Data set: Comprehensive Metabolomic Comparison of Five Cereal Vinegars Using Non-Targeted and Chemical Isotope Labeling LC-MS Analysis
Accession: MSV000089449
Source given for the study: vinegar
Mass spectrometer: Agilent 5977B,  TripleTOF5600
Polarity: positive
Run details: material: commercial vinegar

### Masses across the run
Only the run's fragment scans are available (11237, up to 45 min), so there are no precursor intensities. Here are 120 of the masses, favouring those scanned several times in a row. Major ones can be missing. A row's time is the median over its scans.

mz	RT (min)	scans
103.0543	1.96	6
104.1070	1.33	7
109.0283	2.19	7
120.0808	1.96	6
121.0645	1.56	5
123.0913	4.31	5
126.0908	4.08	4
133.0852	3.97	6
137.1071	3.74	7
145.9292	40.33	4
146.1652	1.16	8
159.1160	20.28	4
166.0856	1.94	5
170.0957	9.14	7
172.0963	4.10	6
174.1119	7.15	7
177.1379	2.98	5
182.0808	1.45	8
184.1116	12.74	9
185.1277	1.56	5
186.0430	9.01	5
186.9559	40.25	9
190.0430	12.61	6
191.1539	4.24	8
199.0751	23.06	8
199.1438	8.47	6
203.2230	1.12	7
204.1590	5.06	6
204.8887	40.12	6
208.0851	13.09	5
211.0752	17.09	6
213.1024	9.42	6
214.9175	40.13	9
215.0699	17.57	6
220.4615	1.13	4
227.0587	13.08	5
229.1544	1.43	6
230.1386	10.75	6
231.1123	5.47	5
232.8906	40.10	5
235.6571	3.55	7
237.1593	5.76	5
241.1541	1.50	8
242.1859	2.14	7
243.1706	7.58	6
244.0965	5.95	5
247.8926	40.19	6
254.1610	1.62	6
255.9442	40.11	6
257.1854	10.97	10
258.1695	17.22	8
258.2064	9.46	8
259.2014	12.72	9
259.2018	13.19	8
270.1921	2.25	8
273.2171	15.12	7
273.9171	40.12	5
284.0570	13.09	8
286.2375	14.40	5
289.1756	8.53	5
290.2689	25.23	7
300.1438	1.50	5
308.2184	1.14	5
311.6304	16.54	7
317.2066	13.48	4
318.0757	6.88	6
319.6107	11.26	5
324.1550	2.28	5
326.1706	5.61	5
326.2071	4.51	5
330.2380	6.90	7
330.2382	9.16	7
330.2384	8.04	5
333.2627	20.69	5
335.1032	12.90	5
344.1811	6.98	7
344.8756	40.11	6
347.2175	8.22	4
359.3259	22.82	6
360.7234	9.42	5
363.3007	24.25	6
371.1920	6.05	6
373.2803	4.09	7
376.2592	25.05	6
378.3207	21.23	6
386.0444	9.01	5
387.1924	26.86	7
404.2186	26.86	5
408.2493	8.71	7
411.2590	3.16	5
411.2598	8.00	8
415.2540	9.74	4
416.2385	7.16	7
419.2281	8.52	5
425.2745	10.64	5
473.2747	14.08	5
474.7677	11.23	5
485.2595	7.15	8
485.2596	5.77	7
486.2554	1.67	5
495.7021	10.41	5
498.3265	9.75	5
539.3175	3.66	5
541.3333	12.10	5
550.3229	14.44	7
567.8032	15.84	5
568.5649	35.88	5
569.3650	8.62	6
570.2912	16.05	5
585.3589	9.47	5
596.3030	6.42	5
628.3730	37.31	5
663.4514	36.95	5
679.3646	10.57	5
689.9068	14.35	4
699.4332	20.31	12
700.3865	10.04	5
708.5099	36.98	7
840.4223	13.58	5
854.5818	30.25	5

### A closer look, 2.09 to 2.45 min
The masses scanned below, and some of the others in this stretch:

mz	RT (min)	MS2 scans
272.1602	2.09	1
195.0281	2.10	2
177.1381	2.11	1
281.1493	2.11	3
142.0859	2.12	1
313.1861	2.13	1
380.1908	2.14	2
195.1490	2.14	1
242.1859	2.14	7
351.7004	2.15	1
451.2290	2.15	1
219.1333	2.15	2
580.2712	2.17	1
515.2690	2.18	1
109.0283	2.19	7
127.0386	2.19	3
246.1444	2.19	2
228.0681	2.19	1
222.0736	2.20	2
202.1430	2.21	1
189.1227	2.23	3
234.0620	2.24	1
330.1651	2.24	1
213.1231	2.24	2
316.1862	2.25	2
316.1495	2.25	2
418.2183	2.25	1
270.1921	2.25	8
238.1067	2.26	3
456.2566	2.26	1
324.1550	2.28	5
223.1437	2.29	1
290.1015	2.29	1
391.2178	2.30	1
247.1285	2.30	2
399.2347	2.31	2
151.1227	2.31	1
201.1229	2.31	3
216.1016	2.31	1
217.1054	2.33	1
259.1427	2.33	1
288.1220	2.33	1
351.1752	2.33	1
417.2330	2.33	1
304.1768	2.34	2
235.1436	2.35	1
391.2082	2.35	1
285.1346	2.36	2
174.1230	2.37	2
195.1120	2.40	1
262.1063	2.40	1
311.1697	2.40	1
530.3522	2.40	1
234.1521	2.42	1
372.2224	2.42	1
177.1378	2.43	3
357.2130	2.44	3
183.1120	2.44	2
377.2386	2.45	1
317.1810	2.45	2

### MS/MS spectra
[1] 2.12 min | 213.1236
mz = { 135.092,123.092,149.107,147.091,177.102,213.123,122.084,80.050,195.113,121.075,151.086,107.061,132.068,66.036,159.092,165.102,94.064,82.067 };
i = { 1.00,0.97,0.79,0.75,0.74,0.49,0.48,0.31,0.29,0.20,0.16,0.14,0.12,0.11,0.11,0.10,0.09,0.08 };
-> C10H17N2O3+; most likely C10H16N2O3 as [M+H]+. No structure assigned. Class: Diazines.
Candidates for C10H16N2O3 [M+H]+, with the chance of each: 4-(5,6-dimethylpyrazin-2-yl)butane-1,2,3-triol, Cc1ncc(CC(O)C(O)CO)nc1C, p=0.13; Cc1cnc(C)c(CC(O)C(O)CO)n1 (in silico), p=0.06; Cc1cnc(CC(O)C(O)CO)c(C)n1 (in silico), p=0.03; not listed, p=0.78
Peaks: 80.050 = C5H6N+; 94.064 = C6H8N+; 107.061 = C6H7N2+; 121.075 = C7H9N2+ (C3H8O3 lost); 122.084 = C7H10N2+•; 123.092 = C7H11N2+ (C3H6O3 lost); 132.068 = C8H8N2+•; 135.092 = C8H11N2+ (C2H6O3 lost); 147.091 = C9H11N2+; 149.107 = C9H13N2+ (CH2O2 + H2O lost); 151.086 = C8H11N2O+ (C2H6O2 lost); 159.092 = C10H11N2+ (3 H2O lost); 165.102 = C9H13N2O+ (CH4O2 lost); 177.102 = C10H13N2O+ (2 H2O lost); 195.113 = C10H15N2O2+ (H2O lost); 213.123 = precursor

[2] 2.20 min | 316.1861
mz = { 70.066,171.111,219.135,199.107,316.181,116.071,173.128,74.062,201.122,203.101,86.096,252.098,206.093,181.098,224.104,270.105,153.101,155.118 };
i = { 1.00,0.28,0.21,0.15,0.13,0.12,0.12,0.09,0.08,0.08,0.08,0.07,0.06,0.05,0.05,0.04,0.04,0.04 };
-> C14H26N3O5+; most likely C14H25N3O5 as [M+H]+. No structure assigned. Class: Carboxylic acids and derivatives.
Candidates for C14H25N3O5 [M+H]+, with the chance of each: Pro-Thr-Val, CC(C)C(NC(=O)C(NC(=O)C1CCCN1)C(C)O)C(=O)O, p=0.16; not listed, p=0.84
Peaks: 70.066 = C4H8N+; 86.096 = C5H12N+; 116.071 = C5H10NO2+; 173.128 = C8H17N2O2+; 181.098 = C9H13N2O2+; 199.107 = C9H15N2O3+; 219.135 = C9H19N2O4+ (C5H7NO lost)

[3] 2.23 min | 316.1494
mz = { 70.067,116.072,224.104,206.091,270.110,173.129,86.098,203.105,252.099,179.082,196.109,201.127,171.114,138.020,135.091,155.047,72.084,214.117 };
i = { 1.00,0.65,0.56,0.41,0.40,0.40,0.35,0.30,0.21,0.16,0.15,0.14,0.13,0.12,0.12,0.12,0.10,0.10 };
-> C13H22N3O6+; most likely C13H21N3O6 as [M+H]+. No structure assigned.
Peaks: 135.091 = C8H11N2+; 138.020 = C6H4NO3+; 155.047 = C6H7N2O3+; 171.114 = C8H15N2O2+; 173.129 = C8H17N2O2+; 179.082 = C9H11N2O2+; 196.109 = C9H14N3O2+; 201.127 = C12H15N3+•; 203.105 = C11H13N3O+•; 206.091 = C10H12N3O2+; 224.104 = C10H14N3O3+ (C3H8O3 lost); 252.099 = C11H14N3O4+; 270.110 = C11H16N3O5+ (C2H6O lost)

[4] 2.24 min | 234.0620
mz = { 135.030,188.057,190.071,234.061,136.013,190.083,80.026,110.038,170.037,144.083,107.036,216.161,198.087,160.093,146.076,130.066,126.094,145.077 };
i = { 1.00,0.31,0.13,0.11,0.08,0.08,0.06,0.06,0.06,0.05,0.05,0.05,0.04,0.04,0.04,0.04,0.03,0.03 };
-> Ion formula probably C9H8N5O3+.
Peaks: 135.030 = C5H3N4O+ (C4H5NO2 lost); 188.057 = C8H6N5O+ (CH2O2 lost); 234.061 = precursor

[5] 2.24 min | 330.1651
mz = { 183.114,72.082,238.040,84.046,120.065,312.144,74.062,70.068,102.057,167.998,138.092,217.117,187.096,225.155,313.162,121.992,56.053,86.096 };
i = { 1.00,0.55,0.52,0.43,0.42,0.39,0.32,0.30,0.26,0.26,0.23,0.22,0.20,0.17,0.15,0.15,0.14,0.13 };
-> Composition C14H24N3O6+; not identified further. A better scan would help confirm this.

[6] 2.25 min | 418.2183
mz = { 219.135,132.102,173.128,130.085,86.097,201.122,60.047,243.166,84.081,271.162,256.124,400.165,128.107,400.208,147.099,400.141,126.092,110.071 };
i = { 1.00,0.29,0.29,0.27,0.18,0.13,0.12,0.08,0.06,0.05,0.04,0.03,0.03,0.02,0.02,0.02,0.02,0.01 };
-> Ion formula probably C18H32N3O8+.
Peaks: 84.081 = C5H10N+; 86.097 = C5H12N+; 130.085 = C6H12NO2+; 132.102 = C6H14NO2+; 173.128 = C8H17N2O2+; 219.135 = C9H19N2O4+

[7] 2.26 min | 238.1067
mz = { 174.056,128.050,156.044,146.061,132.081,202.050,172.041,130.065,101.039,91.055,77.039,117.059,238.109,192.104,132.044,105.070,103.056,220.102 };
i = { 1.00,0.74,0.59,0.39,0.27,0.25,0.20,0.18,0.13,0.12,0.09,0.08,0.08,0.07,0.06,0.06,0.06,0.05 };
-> C12H16NO4+; most likely C12H15NO4 as [M+H]+. No structure assigned.
Peaks: 77.039 = C6H5+; 91.055 = C7H7+; 101.039 = C8H5+; 105.070 = C8H9+; 128.050 = C9H6N+; 130.065 = C9H8N+; 132.044 = C8H6NO+; 132.081 = C9H10N+; 146.061 = C9H8NO+ (C3H8O3 lost); 156.044 = C10H6NO+; 172.041 = C10H6NO2+; 174.056 = C10H8NO2+; 238.109 = precursor

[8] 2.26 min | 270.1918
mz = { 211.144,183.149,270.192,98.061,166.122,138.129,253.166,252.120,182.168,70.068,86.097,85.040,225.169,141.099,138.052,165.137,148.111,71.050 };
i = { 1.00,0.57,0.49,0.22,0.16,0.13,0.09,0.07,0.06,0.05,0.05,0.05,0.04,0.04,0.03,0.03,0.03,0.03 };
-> C12H24N5O2+; most likely C12H23N5O2 as [M+H]+. No structure assigned. Class: Carboxylic acids and derivatives.
Candidates for C12H23N5O2 [M+H]+, with the chance of each: cyclo(L-Leu-Arg), CC(C)CC1NC(=O)C(CCCNC(=N)N)NC1=O, p=0.44; CCC(C)C1NC(=O)C(CCCNC(=N)N)NC1=O (in silico), p=0.07; not listed, p=0.49
Peaks: 85.040 = C3H5N2O+; 86.097 = C5H12N+; 98.061 = C5H8NO+; 138.129 = C9H16N+; 166.122 = C10H16NO+; 183.149 = C10H19N2O+ (C2H5N3O lost); 211.144 = C11H19N2O2+ (CH5N3 lost); 253.166 = C12H21N4O2+ (NH3 lost); 270.192 = precursor

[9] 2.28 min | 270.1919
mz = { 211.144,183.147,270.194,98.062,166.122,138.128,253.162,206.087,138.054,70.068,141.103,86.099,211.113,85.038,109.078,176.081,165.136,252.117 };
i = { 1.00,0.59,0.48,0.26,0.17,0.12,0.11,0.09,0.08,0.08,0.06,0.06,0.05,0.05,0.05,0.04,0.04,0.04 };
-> C12H24N5O2+; most likely C12H23N5O2 as [M+H]+. No structure assigned. Class: Carboxylic acids and derivatives.
Candidates for C12H23N5O2 [M+H]+, with the chance of each: cyclo(L-Leu-Arg), CC(C)CC1NC(=O)C(CCCNC(=N)N)NC1=O, p=0.44; CCC(C)C1NC(=O)C(CCCNC(=N)N)NC1=O (in silico), p=0.07; not listed, p=0.49
Peaks: 138.128 = C9H16N+; 141.103 = C7H13N2O+; 166.122 = C10H16NO+; 211.144 = C11H19N2O2+ (CH5N3 lost); 270.194 = precursor

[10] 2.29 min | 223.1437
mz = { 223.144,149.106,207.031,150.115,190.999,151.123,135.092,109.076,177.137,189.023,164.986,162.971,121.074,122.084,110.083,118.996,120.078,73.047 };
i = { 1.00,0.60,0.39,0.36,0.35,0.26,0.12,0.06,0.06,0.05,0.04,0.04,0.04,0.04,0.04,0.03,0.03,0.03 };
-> Composition C12H19N2O2+; not identified further.
Peaks: 109.076 = C6H9N2+; 135.092 = C8H11N2+ (C4H8O2 lost); 149.106 = C9H13N2+ (C3H6O2 lost); 150.115 = C9H14N2+•; 151.123 = C9H15N2+ (C3H4O2 lost); 223.144 = precursor

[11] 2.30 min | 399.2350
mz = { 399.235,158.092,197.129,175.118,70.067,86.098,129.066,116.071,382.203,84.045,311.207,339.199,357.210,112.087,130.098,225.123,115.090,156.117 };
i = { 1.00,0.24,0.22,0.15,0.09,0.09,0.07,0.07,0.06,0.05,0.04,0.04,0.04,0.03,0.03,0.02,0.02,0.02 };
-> C17H31N6O5+; most likely C17H30N6O5 as [M+H]+. No structure assigned. Class: Polypeptides.
Candidates for C17H30N6O5 [M+H]+, with the chance of each: CC(C)CC(NC(=O)C1CCC(=O)N1)C(=O)NC(CCCN=C(N)N)C(=O)O, p=0.45; Pyroglutamylisoleucylarginine, CCC(C)C(NC(=O)C1CCC(=O)N1)C(=O)NC(CCCN=C(N)N)C(=O)O, p=0.12; not listed, p=0.43
Peaks: 84.045 = C4H6NO+; 112.087 = C5H10N3+; 116.071 = C5H10NO2+; 129.066 = C5H9N2O2+; 130.098 = C5H12N3O+; 158.092 = C6H12N3O2+; 175.118 = C6H15N4O2+; 197.129 = C10H17N2O2+; 225.123 = C11H17N2O3+; 311.207 = C15H27N4O3+ (C2H4N2O2 lost); 399.235 = precursor

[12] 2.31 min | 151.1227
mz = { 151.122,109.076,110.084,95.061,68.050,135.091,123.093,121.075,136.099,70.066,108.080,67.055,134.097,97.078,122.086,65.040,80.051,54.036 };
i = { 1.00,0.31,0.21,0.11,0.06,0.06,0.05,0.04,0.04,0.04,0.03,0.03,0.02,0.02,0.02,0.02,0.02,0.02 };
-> Composition C9H15N2+; not identified further.
Peaks: 65.040 = C5H5+ (C4H10N2 lost); 67.055 = C5H7+ (C4H8N2 lost); 68.050 = C4H6N+ (C5H9N lost); 70.066 = C4H8N+ (C5H7N lost); 95.061 = C5H7N2+ (C4H8 lost); 109.076 = C6H9N2+ (C3H6 lost); 123.093 = C7H11N2+ (C2H4 lost); 134.097 = C9H12N+ (NH3 lost); 136.099 = C8H12N2+•; 151.122 = precursor

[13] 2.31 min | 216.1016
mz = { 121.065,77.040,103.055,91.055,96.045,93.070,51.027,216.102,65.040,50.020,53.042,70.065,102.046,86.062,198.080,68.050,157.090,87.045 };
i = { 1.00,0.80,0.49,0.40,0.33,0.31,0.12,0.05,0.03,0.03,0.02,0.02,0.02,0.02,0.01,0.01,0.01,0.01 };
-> Composition C13H14NO2+; not identified further.
Peaks: 91.055 = C7H7+; 93.070 = C7H9+; 96.045 = C5H6NO+; 103.055 = C8H7+; 121.065 = C8H9O+ (C5H5NO lost); 216.102 = precursor

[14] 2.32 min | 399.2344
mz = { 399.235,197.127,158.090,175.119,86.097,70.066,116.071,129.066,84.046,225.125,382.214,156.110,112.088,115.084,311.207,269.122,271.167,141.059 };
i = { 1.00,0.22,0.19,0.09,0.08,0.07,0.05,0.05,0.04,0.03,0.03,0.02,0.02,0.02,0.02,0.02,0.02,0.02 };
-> C17H31N6O5+; most likely C17H30N6O5 as [M+H]+. No structure assigned. Class: Polypeptides.
Candidates for C17H30N6O5 [M+H]+, with the chance of each: CC(C)CC(NC(=O)C1CCC(=O)N1)C(=O)NC(CCCN=C(N)N)C(=O)O, p=0.45; Pyroglutamylisoleucylarginine, CCC(C)C(NC(=O)C1CCC(=O)N1)C(=O)NC(CCCN=C(N)N)C(=O)O, p=0.12; not listed, p=0.43
Peaks: 84.046 = C4H6NO+; 86.097 = C5H12N+; 116.071 = C5H10NO2+; 129.066 = C5H9N2O2+; 175.119 = C6H15N4O2+; 197.127 = C8H15N5O+•; 225.125 = C11H17N2O3+; 311.207 = C15H27N4O3+ (C2H4N2O2 lost); 399.235 = precursor

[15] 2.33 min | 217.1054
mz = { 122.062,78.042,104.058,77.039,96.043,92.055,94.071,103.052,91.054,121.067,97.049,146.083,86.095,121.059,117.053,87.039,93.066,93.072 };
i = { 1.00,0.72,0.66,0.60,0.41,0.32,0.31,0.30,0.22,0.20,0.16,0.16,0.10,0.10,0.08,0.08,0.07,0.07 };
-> Ion formula probably C13H14NO2+. The selected precursor is its M+1 isotope peak.

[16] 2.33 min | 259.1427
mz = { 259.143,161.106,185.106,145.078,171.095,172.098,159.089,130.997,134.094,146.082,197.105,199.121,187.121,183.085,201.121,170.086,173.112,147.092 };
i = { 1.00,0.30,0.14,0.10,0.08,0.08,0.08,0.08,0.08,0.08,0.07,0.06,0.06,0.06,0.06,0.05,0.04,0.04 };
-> Ion formula probably C15H19N2O2+. A better scan would help confirm this.

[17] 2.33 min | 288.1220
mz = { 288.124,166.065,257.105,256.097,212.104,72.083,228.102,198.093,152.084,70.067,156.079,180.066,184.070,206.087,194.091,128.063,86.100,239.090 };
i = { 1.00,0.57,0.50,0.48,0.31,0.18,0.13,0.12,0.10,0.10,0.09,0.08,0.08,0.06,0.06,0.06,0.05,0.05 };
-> C16H18NO4+; most likely C16H17NO4 as [M+H]+. No structure assigned.
Peaks: 152.084 = C9H12O2+•; 166.065 = C12H8N+; 180.066 = C9H10NO3+; 228.102 = C14H14NO2+ (C2H4O2 lost); 256.097 = C15H14NO3+ (CH4O lost); 257.105 = C15H15NO3+•; 288.124 = precursor

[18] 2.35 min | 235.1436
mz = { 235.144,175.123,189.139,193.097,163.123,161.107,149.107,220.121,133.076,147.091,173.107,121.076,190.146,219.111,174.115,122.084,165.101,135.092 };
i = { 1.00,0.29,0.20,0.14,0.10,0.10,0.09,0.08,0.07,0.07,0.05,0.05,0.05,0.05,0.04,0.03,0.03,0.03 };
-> C13H19N2O2+; most likely C13H18N2O2 as [M+H]+. No structure assigned.
Peaks: 121.076 = C7H9N2+; 122.084 = C7H10N2+•; 133.076 = C8H9N2+; 135.092 = C8H11N2+; 149.107 = C9H13N2+ (C4H6O2 lost); 161.107 = C10H13N2+ (C3H6O2 lost); 163.123 = C10H15N2+ (C3H4O2 lost); 173.107 = C11H13N2+ (C2H6O2 lost); 174.115 = C11H14N2+•; 175.123 = C11H15N2+ (C2H4O2 lost); 189.139 = C12H17N2+ (CH2O2 lost); 190.146 = C12H18N2+•; 193.097 = C10H13N2O2+ (C3H6 lost); 220.121 = C12H16N2O2+•; 235.144 = precursor

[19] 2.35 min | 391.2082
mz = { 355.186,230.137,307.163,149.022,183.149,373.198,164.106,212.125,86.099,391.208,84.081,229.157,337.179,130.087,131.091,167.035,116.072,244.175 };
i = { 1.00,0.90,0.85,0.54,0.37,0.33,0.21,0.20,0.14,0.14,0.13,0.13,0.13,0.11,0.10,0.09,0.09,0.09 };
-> C17H31N2O8+; most likely C17H30N2O8 as [M+H]+. No structure assigned. Class: Carboxylic acids and derivatives.
Candidates for C17H30N2O8 [M+H]+, with the chance of each: CC(C)CC(NCC(=O)C(O)C(O)C(O)CO)C(=O)N1CCCC1C(=O)O (in silico), p=0.15; not listed, p=0.85
Peaks: 84.081 = C5H10N+; 116.072 = C5H10NO2+; 130.087 = C6H12NO2+; 149.022 = C8H5O3+; 164.106 = C10H14NO+; 167.035 = C8H7O4+; 183.149 = C10H19N2O+; 229.157 = C11H21N2O3+; 337.179 = C17H25N2O5+ (3 H2O lost); 355.186 = C17H27N2O6+ (2 H2O lost); 373.198 = C17H29N2O7+ (H2O lost); 391.208 = precursor

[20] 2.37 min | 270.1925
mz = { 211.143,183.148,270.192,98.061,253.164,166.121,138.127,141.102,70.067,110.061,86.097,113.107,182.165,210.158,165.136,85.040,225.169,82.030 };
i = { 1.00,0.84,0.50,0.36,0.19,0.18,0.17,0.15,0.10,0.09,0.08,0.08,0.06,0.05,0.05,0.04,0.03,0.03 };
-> C12H24N5O2+; most likely C12H23N5O2 as [M+H]+. No structure assigned. Class: Carboxylic acids and derivatives.
Candidates for C12H23N5O2 [M+H]+, with the chance of each: cyclo(L-Leu-Arg), CC(C)CC1NC(=O)C(CCCNC(=N)N)NC1=O, p=0.44; CCC(C)C1NC(=O)C(CCCNC(=N)N)NC1=O (in silico), p=0.07; not listed, p=0.49
Peaks: 85.040 = C3H5N2O+; 86.097 = C5H12N+; 98.061 = C5H8NO+; 110.061 = C6H8NO+; 113.107 = C6H13N2+; 141.102 = C7H13N2O+; 165.136 = C5H17N4O2+; 166.121 = C8H14N4+•; 182.165 = C10H20N3+ (C2H4N2O2 lost); 270.192 = precursor

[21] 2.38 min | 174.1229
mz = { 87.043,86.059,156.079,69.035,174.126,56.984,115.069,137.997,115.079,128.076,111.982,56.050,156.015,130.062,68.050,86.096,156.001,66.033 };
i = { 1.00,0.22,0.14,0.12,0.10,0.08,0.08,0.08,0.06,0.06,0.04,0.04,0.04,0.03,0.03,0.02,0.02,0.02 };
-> C7H16N3O2+; most likely C7H15N3O2 as [M+H]+. No structure assigned. Class: Carboxylic acids and derivatives.
Peaks: 69.035 = C4H5O+; 86.059 = C4H8NO+ (C3H8N2O lost); 174.126 = precursor

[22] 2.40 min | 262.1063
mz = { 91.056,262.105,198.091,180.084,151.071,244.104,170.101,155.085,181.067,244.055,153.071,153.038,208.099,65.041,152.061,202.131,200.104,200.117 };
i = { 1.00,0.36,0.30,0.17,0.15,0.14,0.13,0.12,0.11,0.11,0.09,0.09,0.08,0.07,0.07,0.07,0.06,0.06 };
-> C14H16NO4+; most likely C14H15NO4 as [M+H]+. No structure assigned.

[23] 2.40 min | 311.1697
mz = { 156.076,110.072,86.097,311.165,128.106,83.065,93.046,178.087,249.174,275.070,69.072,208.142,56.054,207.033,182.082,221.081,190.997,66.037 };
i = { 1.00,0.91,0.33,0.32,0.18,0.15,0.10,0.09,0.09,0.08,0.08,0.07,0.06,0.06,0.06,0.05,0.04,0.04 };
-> C14H23N4O4+; most likely C14H22N4O4 as [M+H]+. No structure assigned. Class: Carboxylic acids and derivatives.
Peaks: 86.097 = C5H12N+; 110.072 = C5H8N3+; 156.076 = C6H10N3O2+; 178.087 = C10H12NO2+; 182.082 = C9H12NO3+; 221.081 = C12H13O4+ (C2H10N4 lost)

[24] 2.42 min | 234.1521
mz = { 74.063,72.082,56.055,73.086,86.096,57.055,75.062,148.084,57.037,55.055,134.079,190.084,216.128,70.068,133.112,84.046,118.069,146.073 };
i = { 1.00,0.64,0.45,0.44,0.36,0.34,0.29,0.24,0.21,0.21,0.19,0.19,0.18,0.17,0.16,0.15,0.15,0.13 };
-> Small ions: 86.096 C5H12N+, 55.055 C4H7+. Often a marker: 86.096 (leucine or isoleucine immonium); isomers are possible. Formula: undetermined. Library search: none.

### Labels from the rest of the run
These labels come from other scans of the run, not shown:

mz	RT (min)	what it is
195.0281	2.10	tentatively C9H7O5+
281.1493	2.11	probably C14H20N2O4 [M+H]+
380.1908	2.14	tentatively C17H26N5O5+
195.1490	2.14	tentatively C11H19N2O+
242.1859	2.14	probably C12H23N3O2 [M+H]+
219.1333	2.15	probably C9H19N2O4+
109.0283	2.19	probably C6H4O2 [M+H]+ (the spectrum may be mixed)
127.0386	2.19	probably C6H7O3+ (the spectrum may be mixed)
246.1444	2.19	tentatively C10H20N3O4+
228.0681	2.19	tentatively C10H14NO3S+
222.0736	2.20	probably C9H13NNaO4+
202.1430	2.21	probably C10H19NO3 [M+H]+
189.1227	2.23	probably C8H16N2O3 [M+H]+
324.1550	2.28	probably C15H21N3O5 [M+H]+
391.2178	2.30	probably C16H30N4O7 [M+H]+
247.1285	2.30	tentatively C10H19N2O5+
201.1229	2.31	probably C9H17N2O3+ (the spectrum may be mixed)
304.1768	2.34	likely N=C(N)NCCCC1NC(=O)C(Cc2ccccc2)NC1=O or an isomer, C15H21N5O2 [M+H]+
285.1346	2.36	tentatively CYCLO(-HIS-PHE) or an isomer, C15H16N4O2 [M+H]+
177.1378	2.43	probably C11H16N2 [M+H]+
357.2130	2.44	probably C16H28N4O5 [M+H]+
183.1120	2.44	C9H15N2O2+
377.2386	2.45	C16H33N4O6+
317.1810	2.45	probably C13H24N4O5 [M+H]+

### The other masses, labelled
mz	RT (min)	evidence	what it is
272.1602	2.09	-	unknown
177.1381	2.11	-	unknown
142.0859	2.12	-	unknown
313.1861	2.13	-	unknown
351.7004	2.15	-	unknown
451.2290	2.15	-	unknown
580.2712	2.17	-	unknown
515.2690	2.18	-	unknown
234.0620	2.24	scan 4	tentatively C9H8N5O3+
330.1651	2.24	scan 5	probably C14H24N3O6+
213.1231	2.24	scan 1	probably C10H16N2O3 [M+H]+
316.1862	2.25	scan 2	probably C14H25N3O5 [M+H]+
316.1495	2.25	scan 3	probably C13H21N3O6 [M+H]+
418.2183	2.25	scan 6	tentatively C18H32N3O8+
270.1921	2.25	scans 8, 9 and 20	probably C12H23N5O2 [M+H]+
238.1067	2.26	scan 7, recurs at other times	probably C12H15NO4 [M+H]+ (perhaps background, or a peak's tail)
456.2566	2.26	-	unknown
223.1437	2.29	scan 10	C12H19N2O2+
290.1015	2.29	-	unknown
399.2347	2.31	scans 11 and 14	probably C17H30N6O5 [M+H]+
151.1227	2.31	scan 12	C9H15N2+
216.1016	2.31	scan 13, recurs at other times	C13H14NO2+ (perhaps background, or a peak's tail)
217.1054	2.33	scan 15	perhaps an isotope peak of C13H14NO2+
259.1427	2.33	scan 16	tentatively C15H19N2O2+
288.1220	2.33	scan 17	probably C16H17NO4 [M+H]+
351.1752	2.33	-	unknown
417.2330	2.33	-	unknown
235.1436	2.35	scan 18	probably C13H18N2O2 [M+H]+
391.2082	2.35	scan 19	probably C17H30N2O8 [M+H]+
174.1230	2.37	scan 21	probably C7H15N3O2 [M+H]+
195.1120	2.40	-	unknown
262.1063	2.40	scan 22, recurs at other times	probably C14H15NO4 [M+H]+ (perhaps background, or a peak's tail)
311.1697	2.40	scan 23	probably C14H22N4O4 [M+H]+
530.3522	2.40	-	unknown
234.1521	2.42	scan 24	unknown
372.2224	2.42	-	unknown